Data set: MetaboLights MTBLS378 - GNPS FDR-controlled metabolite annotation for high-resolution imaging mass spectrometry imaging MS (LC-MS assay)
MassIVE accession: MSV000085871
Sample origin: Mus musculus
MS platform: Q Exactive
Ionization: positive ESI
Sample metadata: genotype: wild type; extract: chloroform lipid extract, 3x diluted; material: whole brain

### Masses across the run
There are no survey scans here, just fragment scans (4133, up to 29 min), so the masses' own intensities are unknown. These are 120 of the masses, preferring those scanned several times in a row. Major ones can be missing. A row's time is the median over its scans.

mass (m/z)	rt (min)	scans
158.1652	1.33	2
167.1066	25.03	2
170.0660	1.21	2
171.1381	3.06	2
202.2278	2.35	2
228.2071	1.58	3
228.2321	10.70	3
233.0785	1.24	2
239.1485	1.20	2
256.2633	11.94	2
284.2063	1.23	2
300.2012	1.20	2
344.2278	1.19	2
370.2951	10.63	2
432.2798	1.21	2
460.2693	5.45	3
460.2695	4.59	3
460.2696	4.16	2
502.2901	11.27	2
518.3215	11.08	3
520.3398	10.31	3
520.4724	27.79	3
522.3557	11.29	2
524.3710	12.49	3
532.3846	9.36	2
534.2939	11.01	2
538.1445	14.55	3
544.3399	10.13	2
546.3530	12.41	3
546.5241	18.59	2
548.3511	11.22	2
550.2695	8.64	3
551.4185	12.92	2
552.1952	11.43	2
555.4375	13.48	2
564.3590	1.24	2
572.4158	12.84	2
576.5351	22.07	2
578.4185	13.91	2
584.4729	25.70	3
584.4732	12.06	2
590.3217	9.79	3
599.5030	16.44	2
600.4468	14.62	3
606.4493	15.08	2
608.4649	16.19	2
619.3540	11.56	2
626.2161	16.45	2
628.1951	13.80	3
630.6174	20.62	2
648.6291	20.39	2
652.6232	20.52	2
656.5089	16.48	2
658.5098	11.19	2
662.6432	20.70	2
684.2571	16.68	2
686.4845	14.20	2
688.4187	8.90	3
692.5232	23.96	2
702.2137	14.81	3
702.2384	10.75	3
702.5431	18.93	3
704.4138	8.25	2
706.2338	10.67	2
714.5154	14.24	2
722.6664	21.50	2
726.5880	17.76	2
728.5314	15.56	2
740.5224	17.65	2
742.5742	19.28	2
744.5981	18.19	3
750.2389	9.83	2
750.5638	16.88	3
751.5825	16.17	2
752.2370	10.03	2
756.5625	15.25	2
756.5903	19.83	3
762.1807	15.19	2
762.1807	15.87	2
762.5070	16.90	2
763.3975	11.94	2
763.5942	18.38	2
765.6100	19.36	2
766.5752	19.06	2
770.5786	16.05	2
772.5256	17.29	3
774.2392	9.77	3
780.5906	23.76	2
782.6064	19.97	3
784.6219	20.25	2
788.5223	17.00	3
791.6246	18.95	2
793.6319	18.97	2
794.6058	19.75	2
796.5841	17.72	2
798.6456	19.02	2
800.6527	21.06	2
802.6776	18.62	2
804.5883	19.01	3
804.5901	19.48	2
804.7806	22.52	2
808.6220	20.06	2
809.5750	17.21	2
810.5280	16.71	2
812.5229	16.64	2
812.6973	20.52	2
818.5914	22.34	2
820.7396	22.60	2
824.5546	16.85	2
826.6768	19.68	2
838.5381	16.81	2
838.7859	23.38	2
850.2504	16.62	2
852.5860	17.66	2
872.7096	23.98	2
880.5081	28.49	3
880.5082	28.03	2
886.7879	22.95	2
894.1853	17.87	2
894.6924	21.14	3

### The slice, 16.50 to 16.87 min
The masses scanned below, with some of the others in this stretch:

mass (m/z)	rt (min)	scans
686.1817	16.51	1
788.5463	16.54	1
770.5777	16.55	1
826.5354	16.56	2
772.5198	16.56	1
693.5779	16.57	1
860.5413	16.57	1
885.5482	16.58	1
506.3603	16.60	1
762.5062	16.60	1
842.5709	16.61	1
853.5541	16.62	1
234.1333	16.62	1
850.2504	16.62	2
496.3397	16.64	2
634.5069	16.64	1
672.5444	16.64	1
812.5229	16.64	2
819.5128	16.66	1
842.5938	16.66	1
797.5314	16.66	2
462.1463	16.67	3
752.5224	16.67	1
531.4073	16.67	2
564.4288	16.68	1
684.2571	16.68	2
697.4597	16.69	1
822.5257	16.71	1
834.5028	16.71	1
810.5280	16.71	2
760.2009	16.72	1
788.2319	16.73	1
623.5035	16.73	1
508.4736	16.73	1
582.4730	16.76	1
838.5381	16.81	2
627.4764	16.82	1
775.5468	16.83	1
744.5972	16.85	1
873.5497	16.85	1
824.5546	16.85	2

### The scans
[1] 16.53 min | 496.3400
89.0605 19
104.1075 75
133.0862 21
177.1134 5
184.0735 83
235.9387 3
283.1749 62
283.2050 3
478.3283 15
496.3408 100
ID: Fragments are those of a lysophosphatidylcholine. Mass fits LPC 16:0, C24H50NO7P, as [M+H]+. The spectrum gives chain length, not branching or attachment site.
Peak assignments: 496.3408 precursor; 478.3283 C24H49NO6P+; 104.1075 C5H14NO+

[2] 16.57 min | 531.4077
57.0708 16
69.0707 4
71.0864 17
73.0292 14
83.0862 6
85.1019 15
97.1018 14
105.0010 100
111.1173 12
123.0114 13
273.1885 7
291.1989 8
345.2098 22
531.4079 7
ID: C30H58O5S, [M+H]+, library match (level 2). SMILES CCCCCCCCCCCCOC(=O)CCSCCC(=O)OCCCCCCC(O)CCCCC Chain, branch and double-bond positions are not determined. Belongs to Carboxylic acids and derivatives.
Peak assignments: 531.4079 precursor; 345.2098 C18H33O4S+; 291.1989 C15H31O3S+; 273.1885 C15H29O2S+; 123.0114 C3H7O3S+; 111.1173 C8H15+; 105.0010 C3H5O2S+; 97.1018 C7H13+; 85.1019 C6H13+; 83.0862 C6H11+; 73.0292 C3H5O2+; 71.0864 C5H11+

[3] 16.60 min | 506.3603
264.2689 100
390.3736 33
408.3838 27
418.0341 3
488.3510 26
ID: Probably CerP 26:1;O2, C26H52NO6P, as [M+H]+. Confidence 0.79.
Peak assignments: 488.3510 C26H51NO5P+; 408.3838 C26H50NO2+; 264.2689 C18H34N+

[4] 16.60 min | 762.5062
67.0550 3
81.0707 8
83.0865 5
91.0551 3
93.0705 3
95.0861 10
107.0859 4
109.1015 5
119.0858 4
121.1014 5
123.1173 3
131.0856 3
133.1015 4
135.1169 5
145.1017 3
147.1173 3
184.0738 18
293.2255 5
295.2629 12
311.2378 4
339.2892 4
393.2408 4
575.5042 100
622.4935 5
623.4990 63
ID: Ion C43H73NO8P+, likely [M+H]+ of C43H72NO8P; structure open. Confidence 0.75.
Peak assignments: 575.5042 C37H67O4+; 393.2408 C19H38O6P+; 295.2629 C19H35O2+; 135.1169 C10H15+; 121.1014 C9H13+; 119.0858 C9H11+; 109.1015 C8H13+; 107.0859 C8H11+; 95.0861 C7H11+; 83.0865 C6H11+; 81.0707 C6H9+

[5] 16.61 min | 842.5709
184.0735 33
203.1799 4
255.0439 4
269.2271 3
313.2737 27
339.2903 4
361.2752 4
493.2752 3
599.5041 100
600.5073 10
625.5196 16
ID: Tentatively the lipid PE 44:9 (C49H80NO8P, [M+H]+). Confidence 0.54.
Peak assignments: 599.5041 C39H67O4+; 339.2903 C21H39O3+; 313.2737 C19H37O3+

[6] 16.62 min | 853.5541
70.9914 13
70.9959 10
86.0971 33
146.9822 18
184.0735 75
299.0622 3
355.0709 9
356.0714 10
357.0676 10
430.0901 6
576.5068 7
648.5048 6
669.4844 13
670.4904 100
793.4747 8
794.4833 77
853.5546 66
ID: Precursor loses C3H9N to 794.4833. Low-mass fragments fit 86.0971 C5H12N+.

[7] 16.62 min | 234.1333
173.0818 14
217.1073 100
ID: Composition C10H20NO5+; not identified further. Confidence 1.00.
Peak assignments: 217.1073 C10H17O5+; 173.0818 C8H13O4+

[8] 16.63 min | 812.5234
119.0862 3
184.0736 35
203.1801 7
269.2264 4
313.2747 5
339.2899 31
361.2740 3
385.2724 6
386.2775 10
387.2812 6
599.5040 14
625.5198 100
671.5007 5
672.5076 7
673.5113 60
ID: Ion formula probably C47H75NO8P+. Confidence 0.76.
Peak assignments: 625.5198 C41H69O4+; 599.5040 C39H67O4+; 339.2899 C21H39O3+; 313.2747 C19H37O3+; 269.2264 C20H29+; 203.1801 C15H23+

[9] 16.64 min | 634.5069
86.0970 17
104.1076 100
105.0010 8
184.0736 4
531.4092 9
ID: Candidate ion formulas, none certain: C35H72NO6S+ 0.69. Assuming C35H72NO6S+: assigned product ions: 531.4092 C30H59O5S+, 105.0010 C3H5O2S+.

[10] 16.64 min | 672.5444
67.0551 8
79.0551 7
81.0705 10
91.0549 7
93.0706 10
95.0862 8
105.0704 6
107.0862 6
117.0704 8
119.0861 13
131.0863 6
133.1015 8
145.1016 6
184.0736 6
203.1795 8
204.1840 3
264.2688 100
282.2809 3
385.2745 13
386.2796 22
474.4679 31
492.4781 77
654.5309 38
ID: Lipid: HexCer 18:1;O2/14:0 (C38H73NO8, [M+H]+).
Peak assignments: 654.5309 C38H72NO7+; 492.4781 C32H62NO2+; 474.4679 C32H60NO+; 264.2688 C18H34N+; 203.1795 C15H23+; 145.1016 C11H13+; 133.1015 C10H13+; 131.0863 C10H11+; 119.0861 C9H11+; 117.0704 C9H9+; 107.0862 C8H11+; 105.0704 C8H9+; 95.0862 C7H11+; 93.0706 C7H9+; 91.0549 C7H7+; 81.0705 C6H9+; 79.0551 C6H7+; 67.0551 C5H7+

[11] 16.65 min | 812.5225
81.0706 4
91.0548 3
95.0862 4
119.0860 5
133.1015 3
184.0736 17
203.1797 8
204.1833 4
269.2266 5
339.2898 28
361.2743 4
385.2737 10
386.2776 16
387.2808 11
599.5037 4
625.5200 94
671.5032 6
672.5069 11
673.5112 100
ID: Ion formula probably C47H75NO8P+. Confidence 0.76.
Peak assignments: 671.5032 C45H67O4+; 625.5200 C41H69O4+; 599.5037 C39H67O4+; 385.2737 C25H37O3+; 339.2898 C21H39O3+; 269.2266 C20H29+; 203.1797 C15H23+; 119.0860 C9H11+

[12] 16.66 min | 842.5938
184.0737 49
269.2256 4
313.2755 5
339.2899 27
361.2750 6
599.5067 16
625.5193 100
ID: Tentatively the lipid PC 38:4;O2 (C46H84NO10P, [M+H]+). A better scan would help confirm this. Confidence 0.66.
Peak assignments: 361.2750 C23H37O3+; 339.2899 C21H39O3+

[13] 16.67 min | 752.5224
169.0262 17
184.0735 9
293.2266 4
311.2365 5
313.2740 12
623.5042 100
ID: Ion formula probably C42H75NO8P+. Confidence 0.85. Likely class: Glycerophospholipids. A better scan would help confirm this.
Peak assignments: 313.2740 C19H37O3+; 311.2365 C22H31O+; 169.0262 C4H10O5P+

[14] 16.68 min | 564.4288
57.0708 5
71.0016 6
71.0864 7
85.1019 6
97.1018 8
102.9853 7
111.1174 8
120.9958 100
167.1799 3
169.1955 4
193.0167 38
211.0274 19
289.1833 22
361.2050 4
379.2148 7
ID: Tentatively Propanoic acid, 3,3'-sulfonylbis-, didodecyl ester, CCCCCCCCCCCCOC(=O)CCS(=O)(=O)CCC(=O)OCCCCCCCCCCCC or a related isomer (C30H58O6S, [M+NH4]+). Confidence 0.51. Likely class: Carboxylic acids and derivatives.
Peak assignments: 379.2148 C18H35O6S+; 289.1833 C15H29O3S+; 211.0274 C6H11O6S+; 193.0167 C6H9O5S+; 120.9958 C3H5O3S+; 111.1174 C8H15+; 102.9853 C3H3O2S+; 97.1018 C7H13+; 85.1019 C6H13+; 71.0864 C5H11+; 57.0708 C4H9+

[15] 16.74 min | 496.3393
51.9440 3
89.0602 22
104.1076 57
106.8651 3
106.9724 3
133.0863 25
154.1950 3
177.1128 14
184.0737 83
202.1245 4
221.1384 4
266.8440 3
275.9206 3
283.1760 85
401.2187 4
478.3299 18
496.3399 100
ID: [M+H]+ of LPC 16:0, C24H50NO7P (rule-based lipid annotation).
Peak assignments: 496.3399 precursor; 478.3299 C24H49NO6P+; 104.1076 C5H14NO+

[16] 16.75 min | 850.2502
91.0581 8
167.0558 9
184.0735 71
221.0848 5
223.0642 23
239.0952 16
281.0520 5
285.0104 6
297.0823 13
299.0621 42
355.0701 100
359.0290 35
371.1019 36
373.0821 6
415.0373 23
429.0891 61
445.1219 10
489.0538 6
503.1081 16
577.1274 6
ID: Reads as siloxane background ion. Confidence 0.95.

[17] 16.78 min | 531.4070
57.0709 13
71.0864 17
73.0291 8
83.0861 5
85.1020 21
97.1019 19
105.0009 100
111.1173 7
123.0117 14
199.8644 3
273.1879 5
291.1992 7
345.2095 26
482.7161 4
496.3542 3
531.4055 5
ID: Ion C30H59O5S+, likely [M+H]+ of C30H58O5S; structure open. Confidence 0.97. Likely class: Carboxylic acids and derivatives.
Peak assignments: 531.4055 precursor; 345.2095 C18H33O4S+; 291.1992 C15H31O3S+; 273.1879 C15H29O2S+; 123.0117 C3H7O3S+; 111.1173 C8H15+; 105.0009 C3H5O2S+; 97.1019 C7H13+; 85.1020 C6H13+; 83.0861 C6H11+; 73.0291 C3H5O2+; 71.0864 C5H11+; 57.0709 C4H9+
Structure candidates for C30H58O5S [M+H]+, most likely first: Didodecyl 3,3'-sulphinylbispropionate, CCCCCCCCCCCCOC(=O)CC[S+]([O-])CCC(=O)OCCCCCCCCCCCC (0.44); CCCCCCCCCCCCOC(=O)CCSCCC(=O)OCCCCCCC(O)CCCCC (0.04); CCCCCCCCCCCCOC(=O)CCSCC(O)C(=O)OCCCCCCCCCCCC (0.03); CCCCCCCCCCCCOC(=O)CCSCCC(=O)OCCCCCCCCCCCCO (in silico) (0.03); not listed (0.46)

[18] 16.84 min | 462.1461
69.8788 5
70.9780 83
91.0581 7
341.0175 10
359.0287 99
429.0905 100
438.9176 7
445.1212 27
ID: Reads as siloxane background ion. Confidence 0.95.

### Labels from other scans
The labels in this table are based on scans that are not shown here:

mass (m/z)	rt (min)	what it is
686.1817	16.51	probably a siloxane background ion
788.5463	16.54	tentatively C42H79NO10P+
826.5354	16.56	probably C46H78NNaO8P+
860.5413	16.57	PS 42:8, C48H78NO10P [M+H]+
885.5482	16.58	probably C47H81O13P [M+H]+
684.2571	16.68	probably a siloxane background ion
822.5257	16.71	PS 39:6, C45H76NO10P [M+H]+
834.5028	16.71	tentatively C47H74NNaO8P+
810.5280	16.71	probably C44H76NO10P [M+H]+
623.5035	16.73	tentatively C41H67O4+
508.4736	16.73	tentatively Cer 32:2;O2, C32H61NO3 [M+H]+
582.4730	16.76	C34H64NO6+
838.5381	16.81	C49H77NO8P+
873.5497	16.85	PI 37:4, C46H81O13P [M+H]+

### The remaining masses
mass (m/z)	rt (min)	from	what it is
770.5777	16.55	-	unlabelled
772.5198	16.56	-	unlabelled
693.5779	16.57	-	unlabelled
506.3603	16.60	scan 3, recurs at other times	likely CerP 26:1;O2, C26H52NO6P [M+H]+, often an added standard (perhaps background, or a peak's tail)
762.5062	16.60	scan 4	probably C43H72NO8P [M+H]+
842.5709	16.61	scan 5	tentatively PE 44:9, C49H80NO8P [M+H]+
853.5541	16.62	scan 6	unlabelled
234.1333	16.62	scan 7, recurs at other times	C10H20NO5+ (perhaps background, or a peak's tail)
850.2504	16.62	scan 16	probably a siloxane background ion
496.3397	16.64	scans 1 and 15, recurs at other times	LPC 16:0, C24H50NO7P [M+H]+ (perhaps background, or a peak's tail)
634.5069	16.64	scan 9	unlabelled
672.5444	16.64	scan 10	HexCer 18:1;O2/14:0, C38H73NO8 [M+H]+
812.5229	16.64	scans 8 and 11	tentatively C47H75NO8P+
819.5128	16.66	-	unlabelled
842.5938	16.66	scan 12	tentatively PC 38:4;O2, C46H84NO10P [M+H]+
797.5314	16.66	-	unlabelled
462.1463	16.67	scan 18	probably a siloxane background ion
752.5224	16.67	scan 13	tentatively C42H75NO8P+
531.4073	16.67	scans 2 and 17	putatively CCCCCCCCCCCCOC(=O)CCSCCC(=O)OCCCCCCC(O)CCCCC or an isomer, C30H58O5S [M+H]+, usually a lab contaminant
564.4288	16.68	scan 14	tentatively Propanoic acid, 3,3'-sulfonylbis-, didodecyl ester or an isomer, C30H58O6S [M+NH4]+, usually a lab contaminant
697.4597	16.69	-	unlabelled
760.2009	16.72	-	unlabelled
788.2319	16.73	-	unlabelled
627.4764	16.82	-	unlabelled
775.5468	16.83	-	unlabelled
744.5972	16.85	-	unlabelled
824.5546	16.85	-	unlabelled